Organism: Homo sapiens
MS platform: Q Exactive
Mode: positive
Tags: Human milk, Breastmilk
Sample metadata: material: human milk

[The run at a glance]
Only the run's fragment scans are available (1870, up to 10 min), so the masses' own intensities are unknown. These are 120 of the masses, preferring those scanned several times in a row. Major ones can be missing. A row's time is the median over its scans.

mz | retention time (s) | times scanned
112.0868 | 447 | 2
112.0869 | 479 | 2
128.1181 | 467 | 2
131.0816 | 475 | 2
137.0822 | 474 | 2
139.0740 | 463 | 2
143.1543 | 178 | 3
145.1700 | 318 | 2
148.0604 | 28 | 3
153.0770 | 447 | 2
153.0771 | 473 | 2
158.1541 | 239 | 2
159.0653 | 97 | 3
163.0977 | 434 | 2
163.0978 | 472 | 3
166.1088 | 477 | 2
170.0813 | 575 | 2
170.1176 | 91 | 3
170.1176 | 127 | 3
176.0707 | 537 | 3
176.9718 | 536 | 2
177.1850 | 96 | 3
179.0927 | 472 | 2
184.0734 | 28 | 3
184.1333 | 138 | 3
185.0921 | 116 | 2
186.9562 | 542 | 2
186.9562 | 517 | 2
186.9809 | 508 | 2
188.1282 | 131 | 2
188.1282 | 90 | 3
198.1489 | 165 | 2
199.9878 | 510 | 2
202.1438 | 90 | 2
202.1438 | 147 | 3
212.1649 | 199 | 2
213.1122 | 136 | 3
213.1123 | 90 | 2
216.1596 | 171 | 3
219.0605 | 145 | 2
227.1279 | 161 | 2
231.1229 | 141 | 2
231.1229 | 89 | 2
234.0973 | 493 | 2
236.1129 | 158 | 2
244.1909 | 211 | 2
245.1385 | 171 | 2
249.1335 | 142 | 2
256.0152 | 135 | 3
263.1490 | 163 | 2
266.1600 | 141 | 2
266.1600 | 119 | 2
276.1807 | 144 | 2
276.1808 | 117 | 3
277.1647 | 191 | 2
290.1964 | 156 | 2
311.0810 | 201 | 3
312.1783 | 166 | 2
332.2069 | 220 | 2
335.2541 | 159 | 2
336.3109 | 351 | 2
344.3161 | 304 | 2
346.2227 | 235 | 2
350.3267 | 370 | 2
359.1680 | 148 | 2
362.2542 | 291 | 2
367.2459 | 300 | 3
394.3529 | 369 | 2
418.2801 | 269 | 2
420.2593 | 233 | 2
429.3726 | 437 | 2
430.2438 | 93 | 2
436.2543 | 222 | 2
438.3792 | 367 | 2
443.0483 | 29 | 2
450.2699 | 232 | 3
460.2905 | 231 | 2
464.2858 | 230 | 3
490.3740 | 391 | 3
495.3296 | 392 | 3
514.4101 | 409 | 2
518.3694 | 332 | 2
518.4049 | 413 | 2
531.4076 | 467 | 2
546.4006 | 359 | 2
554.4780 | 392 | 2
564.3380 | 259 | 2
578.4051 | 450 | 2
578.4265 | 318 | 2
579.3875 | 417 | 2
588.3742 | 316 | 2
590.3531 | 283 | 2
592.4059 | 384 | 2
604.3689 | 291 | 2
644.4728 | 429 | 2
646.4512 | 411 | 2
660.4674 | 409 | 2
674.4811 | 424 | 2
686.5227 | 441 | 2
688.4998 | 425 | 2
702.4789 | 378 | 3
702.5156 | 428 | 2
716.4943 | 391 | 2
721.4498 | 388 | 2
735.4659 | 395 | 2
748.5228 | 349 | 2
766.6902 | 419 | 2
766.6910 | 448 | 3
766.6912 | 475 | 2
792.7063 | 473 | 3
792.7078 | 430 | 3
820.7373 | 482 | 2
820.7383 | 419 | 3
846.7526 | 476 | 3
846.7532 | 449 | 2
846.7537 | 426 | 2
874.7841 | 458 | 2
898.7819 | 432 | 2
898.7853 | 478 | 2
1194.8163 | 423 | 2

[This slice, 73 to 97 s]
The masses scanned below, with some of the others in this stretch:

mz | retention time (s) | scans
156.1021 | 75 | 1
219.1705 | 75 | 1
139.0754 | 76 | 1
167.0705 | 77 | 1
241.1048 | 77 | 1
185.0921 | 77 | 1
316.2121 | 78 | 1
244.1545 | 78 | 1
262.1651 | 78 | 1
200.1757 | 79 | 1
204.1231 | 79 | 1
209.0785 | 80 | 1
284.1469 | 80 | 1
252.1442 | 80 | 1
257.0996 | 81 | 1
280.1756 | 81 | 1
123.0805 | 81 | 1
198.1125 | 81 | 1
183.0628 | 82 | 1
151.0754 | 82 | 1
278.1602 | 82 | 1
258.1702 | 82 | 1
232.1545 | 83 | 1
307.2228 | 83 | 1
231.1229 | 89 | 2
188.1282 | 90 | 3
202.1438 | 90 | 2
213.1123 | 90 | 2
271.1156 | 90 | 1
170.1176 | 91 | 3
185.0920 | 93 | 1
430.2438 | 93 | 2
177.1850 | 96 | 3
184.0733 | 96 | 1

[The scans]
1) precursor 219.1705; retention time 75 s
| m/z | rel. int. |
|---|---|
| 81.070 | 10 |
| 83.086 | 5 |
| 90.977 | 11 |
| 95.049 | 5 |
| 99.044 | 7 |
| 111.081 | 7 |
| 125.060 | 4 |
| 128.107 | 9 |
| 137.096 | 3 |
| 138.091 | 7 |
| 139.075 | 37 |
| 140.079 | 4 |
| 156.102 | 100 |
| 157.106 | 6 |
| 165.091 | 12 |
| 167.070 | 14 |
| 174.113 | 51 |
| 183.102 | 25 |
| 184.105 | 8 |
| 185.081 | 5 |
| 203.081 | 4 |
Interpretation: Likely formula C10H19NO3 ([M+NH4]+, ion C10H23N2O3+). Confidence 0.82.
Fragment ions:
81.070 = C6H9+
83.086 = C6H11+
95.049 = C6H7O+
99.044 = C5H7O2+
111.081 = C7H11O+
128.107 = C7H14NO+ loss of C3H9NO2
138.091 = C8H12NO+
156.102 = C8H14NO2+
174.113 = C8H16NO3+ loss of C2H7N

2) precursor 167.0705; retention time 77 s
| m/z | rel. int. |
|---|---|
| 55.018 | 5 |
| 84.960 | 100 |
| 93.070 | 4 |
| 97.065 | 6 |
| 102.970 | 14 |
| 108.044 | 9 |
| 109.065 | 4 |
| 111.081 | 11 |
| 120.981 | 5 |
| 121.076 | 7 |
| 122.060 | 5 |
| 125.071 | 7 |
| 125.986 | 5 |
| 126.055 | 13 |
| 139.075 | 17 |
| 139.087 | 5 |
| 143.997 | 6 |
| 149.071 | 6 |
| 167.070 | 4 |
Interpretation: Composition C9H11O3+; not identified further. Much of the strong signal is not assigned to this ion.

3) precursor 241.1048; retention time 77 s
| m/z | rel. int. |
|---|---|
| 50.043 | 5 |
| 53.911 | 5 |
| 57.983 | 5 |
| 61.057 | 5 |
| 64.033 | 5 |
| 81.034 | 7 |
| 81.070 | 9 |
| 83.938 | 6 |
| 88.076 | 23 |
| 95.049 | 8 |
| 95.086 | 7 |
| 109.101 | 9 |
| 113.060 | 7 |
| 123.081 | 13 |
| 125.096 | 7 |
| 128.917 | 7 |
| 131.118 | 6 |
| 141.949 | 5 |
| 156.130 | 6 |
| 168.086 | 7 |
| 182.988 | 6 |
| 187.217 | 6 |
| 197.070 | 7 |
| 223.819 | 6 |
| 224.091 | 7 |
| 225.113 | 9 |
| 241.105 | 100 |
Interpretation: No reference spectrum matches. No confident formula. Low-mass fragments fit 131.118 C6H15N2O+, 125.096 C8H13O+, 113.060 C6H9O2+, 109.101 C8H13+, 95.086 C7H11+, 88.076 C4H10NO+, 81.070 C6H9+.

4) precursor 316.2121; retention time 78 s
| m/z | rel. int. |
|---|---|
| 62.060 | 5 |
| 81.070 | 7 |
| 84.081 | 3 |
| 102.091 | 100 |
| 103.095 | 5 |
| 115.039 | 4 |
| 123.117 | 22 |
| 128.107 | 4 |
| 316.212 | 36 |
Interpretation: Likely formula C16H29NO5 ([M+H]+, ion C16H30NO5+). Confidence 0.92. Class: Fatty Acyls.
Fragment ions:
62.060 = C2H8NO+
81.070 = C6H9+
102.091 = C5H12NO+
123.117 = C9H15+
316.212 = C16H30NO5+ (precursor)
Structure candidates for C16H29NO5 [M+H]+, most likely first:
COC(=O)CCC(=O)OCCN1C(C)(C)CC(O)CC1(C)C: 0.11
CC1(C)CC(OC(=O)CCCC(=O)O)CC(C)(C)N1CCO (in silico): 0.03
COC(=O)CCC(=O)OC1CC(C)(C)N(CCO)C(C)(C)C1 (in silico): 0.03
not listed: 0.83

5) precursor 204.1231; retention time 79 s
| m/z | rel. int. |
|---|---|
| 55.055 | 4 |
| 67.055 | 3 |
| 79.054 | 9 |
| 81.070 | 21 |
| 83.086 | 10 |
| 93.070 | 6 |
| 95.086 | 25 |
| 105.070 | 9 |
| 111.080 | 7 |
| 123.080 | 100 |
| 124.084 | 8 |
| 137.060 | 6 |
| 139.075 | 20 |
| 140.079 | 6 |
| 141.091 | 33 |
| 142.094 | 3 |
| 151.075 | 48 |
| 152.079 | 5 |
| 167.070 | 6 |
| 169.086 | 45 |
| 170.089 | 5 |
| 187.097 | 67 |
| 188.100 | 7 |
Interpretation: Composition C9H18NO4+; not identified further. Confidence 1.00.
Fragment ions:
79.054 = C6H7+
81.070 = C6H9+
83.086 = C6H11+
93.070 = C7H9+
95.086 = C7H11+
105.070 = C8H9+
111.080 = C7H11O+ loss of C2H7NO3
123.080 = C8H11O+
137.060 = C8H9O2+
139.075 = C8H11O2+
141.091 = C8H13O2+ loss of CH5NO2
151.075 = C9H11O2+ loss of 2 H2O + NH3
169.086 = C9H13O3+ loss of H2O + NH3
187.097 = C9H15O4+ loss of NH3

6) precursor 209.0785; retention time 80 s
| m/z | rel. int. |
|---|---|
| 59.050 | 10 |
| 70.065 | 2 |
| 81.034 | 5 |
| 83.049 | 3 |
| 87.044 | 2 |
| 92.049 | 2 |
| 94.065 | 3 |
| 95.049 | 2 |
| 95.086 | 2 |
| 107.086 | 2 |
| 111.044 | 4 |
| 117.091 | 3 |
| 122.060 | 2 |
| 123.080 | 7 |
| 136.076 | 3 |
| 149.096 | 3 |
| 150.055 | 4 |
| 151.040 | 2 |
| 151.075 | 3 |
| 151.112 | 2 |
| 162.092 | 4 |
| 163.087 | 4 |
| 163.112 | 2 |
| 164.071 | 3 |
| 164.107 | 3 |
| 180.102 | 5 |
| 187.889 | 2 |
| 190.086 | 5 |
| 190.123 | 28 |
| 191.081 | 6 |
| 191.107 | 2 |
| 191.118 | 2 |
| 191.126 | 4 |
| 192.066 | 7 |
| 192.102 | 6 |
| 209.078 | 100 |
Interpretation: Composition C9H14NaO4+; not identified further. This ion alone may not settle the call.

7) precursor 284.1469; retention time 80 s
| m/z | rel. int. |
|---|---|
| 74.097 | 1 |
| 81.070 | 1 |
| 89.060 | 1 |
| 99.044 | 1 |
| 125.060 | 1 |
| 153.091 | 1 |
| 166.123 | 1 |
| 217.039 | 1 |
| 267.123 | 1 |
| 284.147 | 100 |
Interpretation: Likely formula C12H23NO5 ([M+Na]+, ion C12H23NNaO5+). Confidence 0.92. Class: Fatty Acyls. This ion alone may not settle the call.
Fragment ions:
74.097 = C4H12N+
81.070 = C6H9+
89.060 = C4H9O2+
99.044 = C5H7O2+
125.060 = C7H9O2+
153.091 = C9H13O2+
166.123 = C10H16NO+
284.147 = C12H23NNaO5+ (precursor)

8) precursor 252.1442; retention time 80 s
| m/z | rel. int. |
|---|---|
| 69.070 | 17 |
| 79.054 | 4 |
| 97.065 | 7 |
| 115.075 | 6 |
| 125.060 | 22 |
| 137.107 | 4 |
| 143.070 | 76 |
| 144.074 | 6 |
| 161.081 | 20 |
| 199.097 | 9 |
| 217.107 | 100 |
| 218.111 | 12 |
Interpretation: Likely formula C10H18O6 ([M+NH4]+, ion C10H22NO6+). Confidence 0.99. Class: Hydroxy acids and derivatives.
Fragment ions:
69.070 = C5H9+
97.065 = C6H9O+
115.075 = C6H11O2+
125.060 = C7H9O2+
143.070 = C7H11O3+
161.081 = C7H13O4+ loss of C3H9NO2
199.097 = C10H15O4+ loss of 2 H2O + NH3
217.107 = C10H17O5+ loss of H2O + NH3
Structure candidates for C10H18O6 [M+NH4]+, most likely first:
7-(2,3-dihydroxypropoxy)-7-oxoheptanoic acid, O=C(O)CCCCCC(=O)OCC(O)CO (in silico): 0.13
O=C(O)CCCCCC(=O)OC(CO)CO (in silico): 0.05
not listed: 0.82

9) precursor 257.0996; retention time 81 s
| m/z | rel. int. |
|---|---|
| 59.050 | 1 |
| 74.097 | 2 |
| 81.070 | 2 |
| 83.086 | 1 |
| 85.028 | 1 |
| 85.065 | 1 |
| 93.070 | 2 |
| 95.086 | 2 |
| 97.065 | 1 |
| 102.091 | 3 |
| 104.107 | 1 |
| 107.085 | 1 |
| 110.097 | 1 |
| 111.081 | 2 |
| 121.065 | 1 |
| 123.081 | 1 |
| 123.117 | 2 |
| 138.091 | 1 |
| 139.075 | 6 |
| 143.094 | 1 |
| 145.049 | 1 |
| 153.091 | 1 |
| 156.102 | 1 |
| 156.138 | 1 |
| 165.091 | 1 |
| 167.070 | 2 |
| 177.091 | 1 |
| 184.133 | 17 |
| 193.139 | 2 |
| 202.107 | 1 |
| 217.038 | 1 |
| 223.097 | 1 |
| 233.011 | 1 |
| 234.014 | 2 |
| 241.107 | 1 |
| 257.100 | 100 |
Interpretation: Elutes with scan 8, and together they fit one molecule, C10H18O6, as [M+NH4]+ there and [M+Na]+ here. The ion is then C10H18NaO6+.

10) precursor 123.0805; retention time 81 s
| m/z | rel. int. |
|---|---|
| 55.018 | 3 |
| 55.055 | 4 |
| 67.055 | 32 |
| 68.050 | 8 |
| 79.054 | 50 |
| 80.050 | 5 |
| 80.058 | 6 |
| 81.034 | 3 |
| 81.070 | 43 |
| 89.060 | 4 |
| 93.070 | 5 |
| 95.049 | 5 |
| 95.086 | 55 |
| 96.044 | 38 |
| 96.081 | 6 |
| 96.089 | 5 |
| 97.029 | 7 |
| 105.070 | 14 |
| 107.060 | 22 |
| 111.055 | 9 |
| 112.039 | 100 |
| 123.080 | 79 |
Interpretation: Composition C8H11O+; not identified further. Confidence 0.99.
Fragment ions:
67.055 = C5H7+ loss of C3H4O
79.054 = C6H7+ loss of C2H4O
81.070 = C6H9+ loss of C2H2O
93.070 = C7H9+ loss of CH2O
95.049 = C6H7O+ loss of C2H4
95.086 = C7H11+ loss of CO
105.070 = C8H9+ loss of H2O
123.080 = C8H11O+ (precursor)

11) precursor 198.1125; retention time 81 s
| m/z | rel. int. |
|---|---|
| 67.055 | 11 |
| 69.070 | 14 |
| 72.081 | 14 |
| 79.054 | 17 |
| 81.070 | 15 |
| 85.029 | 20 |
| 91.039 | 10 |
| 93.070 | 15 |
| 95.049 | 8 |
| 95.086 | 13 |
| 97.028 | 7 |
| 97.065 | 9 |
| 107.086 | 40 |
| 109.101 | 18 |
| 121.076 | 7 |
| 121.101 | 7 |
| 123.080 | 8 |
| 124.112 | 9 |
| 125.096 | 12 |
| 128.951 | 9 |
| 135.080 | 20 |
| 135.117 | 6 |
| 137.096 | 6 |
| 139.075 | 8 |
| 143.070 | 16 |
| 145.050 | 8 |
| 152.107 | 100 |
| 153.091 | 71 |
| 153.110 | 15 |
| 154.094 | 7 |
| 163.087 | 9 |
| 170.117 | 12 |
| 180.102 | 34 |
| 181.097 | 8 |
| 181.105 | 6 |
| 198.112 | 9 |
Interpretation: Likely formula C10H15NO3 ([M+H]+, ion C10H16NO3+). Confidence 0.72.
Fragment ions:
67.055 = C5H7+
69.070 = C5H9+
72.081 = C4H10N+
79.054 = C6H7+
81.070 = C6H9+
85.029 = C4H5O2+
91.039 = C3H7O3+
93.070 = C7H9+
95.049 = C6H7O+
95.086 = C7H11+
97.028 = C5H5O2+
97.065 = C6H9O+
107.086 = C8H11+ loss of C2H5NO3
109.101 = C8H13+ loss of C2H3NO3
121.101 = C9H13+ loss of CH3NO3
123.080 = C8H11O+ loss of C2H5NO2
124.112 = C8H14N+ loss of C2H2O3
125.096 = C8H13O+ loss of C2H3NO2
135.080 = C9H11O+ loss of CH5NO2
137.096 = C9H13O+ loss of CH3NO2
139.075 = C8H11O2+ loss of C2H5NO
143.070 = C7H11O3+ loss of C3H5N
152.107 = C9H14NO+ loss of CH2O2
153.091 = C9H13O2+ loss of CH3NO
170.117 = C9H16NO2+ loss of CO
180.102 = C10H14NO2+ loss of H2O
198.112 = C10H16NO3+ (precursor)

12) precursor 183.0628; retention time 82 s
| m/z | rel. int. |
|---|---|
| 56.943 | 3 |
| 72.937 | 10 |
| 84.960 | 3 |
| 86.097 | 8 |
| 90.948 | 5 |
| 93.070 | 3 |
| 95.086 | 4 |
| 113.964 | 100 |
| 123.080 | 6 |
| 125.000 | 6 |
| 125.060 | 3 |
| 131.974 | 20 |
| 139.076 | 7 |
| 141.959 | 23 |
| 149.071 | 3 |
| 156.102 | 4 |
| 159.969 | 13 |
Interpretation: Ion formula probably C7H12NaO4+. Much of the strong signal is not assigned to this ion.

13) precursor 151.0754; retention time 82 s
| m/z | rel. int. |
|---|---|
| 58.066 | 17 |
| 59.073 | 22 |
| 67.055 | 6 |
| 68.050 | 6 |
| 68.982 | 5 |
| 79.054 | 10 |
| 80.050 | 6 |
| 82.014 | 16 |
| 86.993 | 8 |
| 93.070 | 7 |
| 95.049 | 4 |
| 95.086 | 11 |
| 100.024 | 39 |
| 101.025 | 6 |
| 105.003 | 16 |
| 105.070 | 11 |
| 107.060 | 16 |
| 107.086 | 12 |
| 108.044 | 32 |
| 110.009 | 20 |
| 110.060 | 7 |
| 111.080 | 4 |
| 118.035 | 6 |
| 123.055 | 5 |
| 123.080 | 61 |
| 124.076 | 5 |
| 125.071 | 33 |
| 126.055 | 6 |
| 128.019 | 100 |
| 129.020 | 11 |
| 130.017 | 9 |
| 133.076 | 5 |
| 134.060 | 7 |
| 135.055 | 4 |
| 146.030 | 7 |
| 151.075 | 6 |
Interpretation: Composition C9H11O2+; not identified further. Much of the strong signal is not assigned to this ion.

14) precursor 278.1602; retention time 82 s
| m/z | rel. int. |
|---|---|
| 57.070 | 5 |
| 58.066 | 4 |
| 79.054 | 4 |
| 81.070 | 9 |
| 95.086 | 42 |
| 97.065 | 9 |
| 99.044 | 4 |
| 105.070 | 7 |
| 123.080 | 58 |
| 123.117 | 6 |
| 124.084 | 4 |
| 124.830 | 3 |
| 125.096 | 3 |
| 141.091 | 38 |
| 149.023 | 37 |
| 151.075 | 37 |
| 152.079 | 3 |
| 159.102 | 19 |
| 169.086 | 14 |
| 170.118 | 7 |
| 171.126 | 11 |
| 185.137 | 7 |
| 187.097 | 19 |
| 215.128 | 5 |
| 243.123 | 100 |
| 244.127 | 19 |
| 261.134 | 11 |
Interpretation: Composition C12H24NO6+; not identified further. Confidence 0.98.
Fragment ions:
57.070 = C4H9+
79.054 = C6H7+
81.070 = C6H9+
95.086 = C7H11+
97.065 = C6H9O+
105.070 = C8H9+
123.080 = C8H11O+
123.117 = C9H15+
141.091 = C8H13O2+
149.023 = C8H5O3+
151.075 = C9H11O2+
159.102 = C8H15O3+
169.086 = C9H13O3+
170.118 = C9H16NO2+
187.097 = C9H15O4+ loss of C3H9NO2
215.128 = C11H19O4+ loss of CH5NO2
243.123 = C12H19O5+ loss of H2O + NH3
261.134 = C12H21O6+ loss of NH3

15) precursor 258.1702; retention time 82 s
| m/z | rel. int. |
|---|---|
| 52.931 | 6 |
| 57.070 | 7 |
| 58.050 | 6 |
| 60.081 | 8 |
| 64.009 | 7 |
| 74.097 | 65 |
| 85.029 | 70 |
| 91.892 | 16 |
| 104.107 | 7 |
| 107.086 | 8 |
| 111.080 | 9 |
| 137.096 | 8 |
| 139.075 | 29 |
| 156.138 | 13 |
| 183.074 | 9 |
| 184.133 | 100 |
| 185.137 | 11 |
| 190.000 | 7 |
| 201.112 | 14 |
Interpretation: Composition C13H24NO4+; not identified further. Confidence 0.99.
Fragment ions:
57.070 = C4H9+
60.081 = C3H10N+
74.097 = C4H12N+
85.029 = C4H5O2+
104.107 = C5H14NO+
107.086 = C8H11+
111.080 = C7H11O+
137.096 = C9H13O+
139.075 = C8H11O2+
156.138 = C9H18NO+
184.133 = C10H18NO2+ loss of C3H6O2
201.112 = C10H17O4+ loss of C3H7N

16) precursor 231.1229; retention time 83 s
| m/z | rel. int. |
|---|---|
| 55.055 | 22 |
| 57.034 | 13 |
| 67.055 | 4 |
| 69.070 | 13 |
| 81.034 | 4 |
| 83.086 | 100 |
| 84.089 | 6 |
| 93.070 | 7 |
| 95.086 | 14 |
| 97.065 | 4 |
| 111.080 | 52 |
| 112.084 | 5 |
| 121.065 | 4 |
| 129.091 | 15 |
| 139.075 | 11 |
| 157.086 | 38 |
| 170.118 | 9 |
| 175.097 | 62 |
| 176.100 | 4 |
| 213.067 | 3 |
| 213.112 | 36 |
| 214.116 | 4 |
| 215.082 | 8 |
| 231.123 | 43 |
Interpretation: Likely formula C11H18O5 ([M+H]+, ion C11H19O5+). Confidence 0.83.
Fragment ions:
55.055 = C4H7+
57.034 = C3H5O+
67.055 = C5H7+
69.070 = C5H9+
83.086 = C6H11+
93.070 = C7H9+
95.086 = C7H11+
97.065 = C6H9O+
111.080 = C7H11O+
121.065 = C8H9O+
129.091 = C7H13O2+
139.075 = C8H11O2+ loss of C3H8O3
157.086 = C8H13O3+ loss of C3H6O2
175.097 = C8H15O4+ loss of C3H4O
213.112 = C11H17O4+ loss of H2O
231.123 = C11H19O5+ (precursor)
Structure candidates for C11H18O5 [M+H]+, most likely first:
8-(oxiran-2-ylmethoxy)-8-oxooctanoic acid, O=C(O)CCCCCCC(=O)OCC1CO1: 0.29
not listed: 0.71

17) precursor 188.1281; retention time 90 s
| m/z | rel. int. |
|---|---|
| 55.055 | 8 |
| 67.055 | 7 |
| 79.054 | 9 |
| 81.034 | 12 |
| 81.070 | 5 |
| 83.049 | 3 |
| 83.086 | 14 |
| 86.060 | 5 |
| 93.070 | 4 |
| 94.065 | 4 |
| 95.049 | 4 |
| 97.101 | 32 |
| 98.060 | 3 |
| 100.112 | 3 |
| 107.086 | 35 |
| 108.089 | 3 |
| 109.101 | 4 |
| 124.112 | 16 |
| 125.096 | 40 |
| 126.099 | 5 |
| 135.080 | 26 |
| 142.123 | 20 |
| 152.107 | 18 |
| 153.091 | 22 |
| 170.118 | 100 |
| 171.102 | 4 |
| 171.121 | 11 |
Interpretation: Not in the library, but it fragments like Azelaic acid (O=C(O)CCCCCCCC(=O)O) offset by -0.9840 = +HN -O. (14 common, 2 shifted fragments) Ion C9H18NO3+, neutral C9H17NO3. The formula is firmer than the structure.
Fragment ions:
55.055 = C4H7+
67.055 = C5H7+
79.054 = C6H7+
81.070 = C6H9+
83.049 = C5H7O+
83.086 = C6H11+
93.070 = C7H9+
97.101 = C7H13+ loss of C2H5NO3
107.086 = C8H11+
109.101 = C8H13+ loss of CH5NO3
124.112 = C8H14N+ loss of CH2O2 + H2O
125.096 = C8H13O+ loss of CH5NO2
135.080 = C9H11O+ loss of 2 H2O + NH3
142.123 = C8H16NO+ loss of CH2O2
152.107 = C9H14NO+ loss of 2 H2O
153.091 = C9H13O2+ loss of H2O + NH3
170.118 = C9H16NO2+ loss of H2O
171.102 = C9H15O3+ loss of NH3

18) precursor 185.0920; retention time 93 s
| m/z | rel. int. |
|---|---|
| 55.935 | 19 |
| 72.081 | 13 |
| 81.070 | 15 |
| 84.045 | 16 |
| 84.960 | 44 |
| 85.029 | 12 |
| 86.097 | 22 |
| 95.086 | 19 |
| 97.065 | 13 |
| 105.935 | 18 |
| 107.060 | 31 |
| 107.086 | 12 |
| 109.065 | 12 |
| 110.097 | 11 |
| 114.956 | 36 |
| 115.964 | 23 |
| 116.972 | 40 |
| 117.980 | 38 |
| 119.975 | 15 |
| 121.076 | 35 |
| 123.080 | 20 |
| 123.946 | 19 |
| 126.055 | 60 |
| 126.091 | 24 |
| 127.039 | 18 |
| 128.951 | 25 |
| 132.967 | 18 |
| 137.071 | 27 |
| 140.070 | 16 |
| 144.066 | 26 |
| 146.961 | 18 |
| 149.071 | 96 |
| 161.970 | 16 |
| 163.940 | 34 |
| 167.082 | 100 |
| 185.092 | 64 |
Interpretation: Composition C8H13N2O3+; not identified further. Confidence 0.97.
Fragment ions:
72.081 = C4H10N+
81.070 = C6H9+
84.045 = C4H6NO+
85.029 = C4H5O2+
86.097 = C5H12N+ loss of C3HNO3
95.086 = C7H11+ loss of CH2N2O3
97.065 = C6H9O+ loss of C2H4N2O2
107.060 = C6H7N2+ loss of C2H6O3
109.065 = C7H9O+ loss of CH4N2O2
110.097 = C7H12N+ loss of CHNO3
121.076 = C7H9N2+ loss of CH2O2 + H2O
126.055 = C6H8NO2+ loss of C2H5NO
126.091 = C7H12NO+ loss of CHNO2
127.039 = C6H7O3+ loss of C2H6N2
137.071 = C7H9N2O+ loss of CH4O2
140.070 = C7H10NO2+ loss of CH3NO
144.066 = C6H10NO3+ loss of C2H3N
149.071 = C8H9N2O+ loss of 2 H2O
167.082 = C8H11N2O2+ loss of H2O
185.092 = C8H13N2O3+ (precursor)
Structure candidates for C8H12N2O3 [M+H]+, most likely first:
4-pyrazin-2-ylbutane-1,2,3-triol, OCC(O)C(O)Cc1cnccn1: 0.22
3-[3-(hydroxymethyl)pyrazin-2-yl]propane-1,2-diol, OCc1nccnc1CC(O)CO: 0.06
not listed: 0.72

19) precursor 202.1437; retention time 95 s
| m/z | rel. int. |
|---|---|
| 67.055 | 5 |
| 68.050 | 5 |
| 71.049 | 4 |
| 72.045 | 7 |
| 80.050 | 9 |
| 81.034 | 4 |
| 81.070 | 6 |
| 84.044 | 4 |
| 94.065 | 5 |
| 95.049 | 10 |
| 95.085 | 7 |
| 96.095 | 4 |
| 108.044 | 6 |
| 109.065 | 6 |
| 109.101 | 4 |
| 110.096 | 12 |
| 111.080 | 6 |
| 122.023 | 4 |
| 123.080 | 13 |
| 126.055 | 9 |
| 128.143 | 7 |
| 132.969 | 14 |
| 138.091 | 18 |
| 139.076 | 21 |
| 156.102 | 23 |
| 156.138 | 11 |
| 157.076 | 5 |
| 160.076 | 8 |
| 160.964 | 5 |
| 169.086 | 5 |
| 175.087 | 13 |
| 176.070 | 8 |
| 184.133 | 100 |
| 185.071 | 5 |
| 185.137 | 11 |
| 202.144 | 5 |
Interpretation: Likely formula C10H19NO3 ([M+H]+, ion C10H20NO3+). Confidence 0.84.
Fragment ions:
67.055 = C5H7+
68.050 = C4H6N+
71.049 = C4H7O+
72.045 = C3H6NO+
80.050 = C5H6N+
81.034 = C5H5O+
81.070 = C6H9+
84.044 = C4H6NO+
94.065 = C6H8N+
95.049 = C6H7O+
95.085 = C7H11+
108.044 = C6H6NO+
109.065 = C7H9O+
109.101 = C8H13+ loss of C2H7NO3
110.096 = C7H12N+ loss of C3H8O3
111.080 = C7H11O+ loss of C3H9NO2
123.080 = C8H11O+
128.143 = C8H18N+ loss of C2H2O3
138.091 = C8H12NO+
139.076 = C8H11O2+
156.102 = C8H14NO2+ loss of C2H6O
156.138 = C9H18NO+ loss of CH2O2
184.133 = C10H18NO2+ loss of H2O
202.144 = C10H20NO3+ (precursor)

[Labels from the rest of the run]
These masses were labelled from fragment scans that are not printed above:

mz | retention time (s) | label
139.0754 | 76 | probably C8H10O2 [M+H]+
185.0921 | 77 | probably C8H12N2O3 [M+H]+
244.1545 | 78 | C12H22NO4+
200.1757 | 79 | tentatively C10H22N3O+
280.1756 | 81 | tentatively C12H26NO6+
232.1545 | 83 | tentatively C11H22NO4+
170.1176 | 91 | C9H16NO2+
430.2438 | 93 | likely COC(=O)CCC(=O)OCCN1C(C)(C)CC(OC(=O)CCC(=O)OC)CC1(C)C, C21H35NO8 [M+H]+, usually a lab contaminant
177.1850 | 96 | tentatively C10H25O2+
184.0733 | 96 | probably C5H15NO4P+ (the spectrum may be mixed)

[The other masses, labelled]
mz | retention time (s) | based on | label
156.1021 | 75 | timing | probably [M+NH4]+ of the molecule that gives 139.0754 (C8H10O2)
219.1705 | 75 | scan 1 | probably C10H19NO3 [M+NH4]+
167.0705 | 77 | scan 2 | probably C9H11O3+ (the spectrum may be mixed)
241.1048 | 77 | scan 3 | unlabelled
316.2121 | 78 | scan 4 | probably C16H29NO5 [M+H]+
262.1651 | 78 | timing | probably [M+H]+ of the molecule that gives 284.1469 (C12H23NO5)
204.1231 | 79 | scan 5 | C9H18NO4+
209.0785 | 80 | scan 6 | probably C9H14NaO4+
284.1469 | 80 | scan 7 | probably C12H23NO5 [M+Na]+
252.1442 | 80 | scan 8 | probably C10H18O6 [M+NH4]+
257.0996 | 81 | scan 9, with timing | probably [M+Na]+ of the molecule that gives 252.1442 (C10H18O6)
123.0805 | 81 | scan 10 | C8H11O+
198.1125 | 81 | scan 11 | probably C10H15NO3 [M+H]+
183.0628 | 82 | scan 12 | tentatively C7H12NaO4+ (the spectrum may be mixed)
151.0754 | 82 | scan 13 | probably C9H11O2+ (the spectrum may be mixed)
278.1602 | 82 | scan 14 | C12H24NO6+
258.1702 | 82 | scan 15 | C13H24NO4+
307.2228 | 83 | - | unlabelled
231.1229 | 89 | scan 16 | probably C11H18O5 [M+H]+
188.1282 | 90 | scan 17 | C9H18NO3+
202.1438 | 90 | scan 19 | probably C10H19NO3 [M+H]+
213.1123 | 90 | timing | probably [M+H-H2O]+ of the molecule that gives 231.1229 (C11H18O5)
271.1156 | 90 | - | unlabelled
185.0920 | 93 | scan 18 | C8H13N2O3+

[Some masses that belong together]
- At 76 s, 2 masses probably come from one molecule, C8H10O2: 139.0754 [M+H]+ and 156.1021 [M+NH4]+.
- At 80 s, 2 masses probably come from one molecule, C12H23NO5: 284.1469 [M+Na]+ and 262.1651 [M+H]+.
- At 80 s, 2 masses probably come from one molecule, C10H18O6: 252.1442 [M+NH4]+ and 257.0996 [M+Na]+.
- At 89 s, 2 masses probably come from one molecule, C11H18O5: 231.1229 [M+H]+ and 213.1123 [M+H-H2O]+.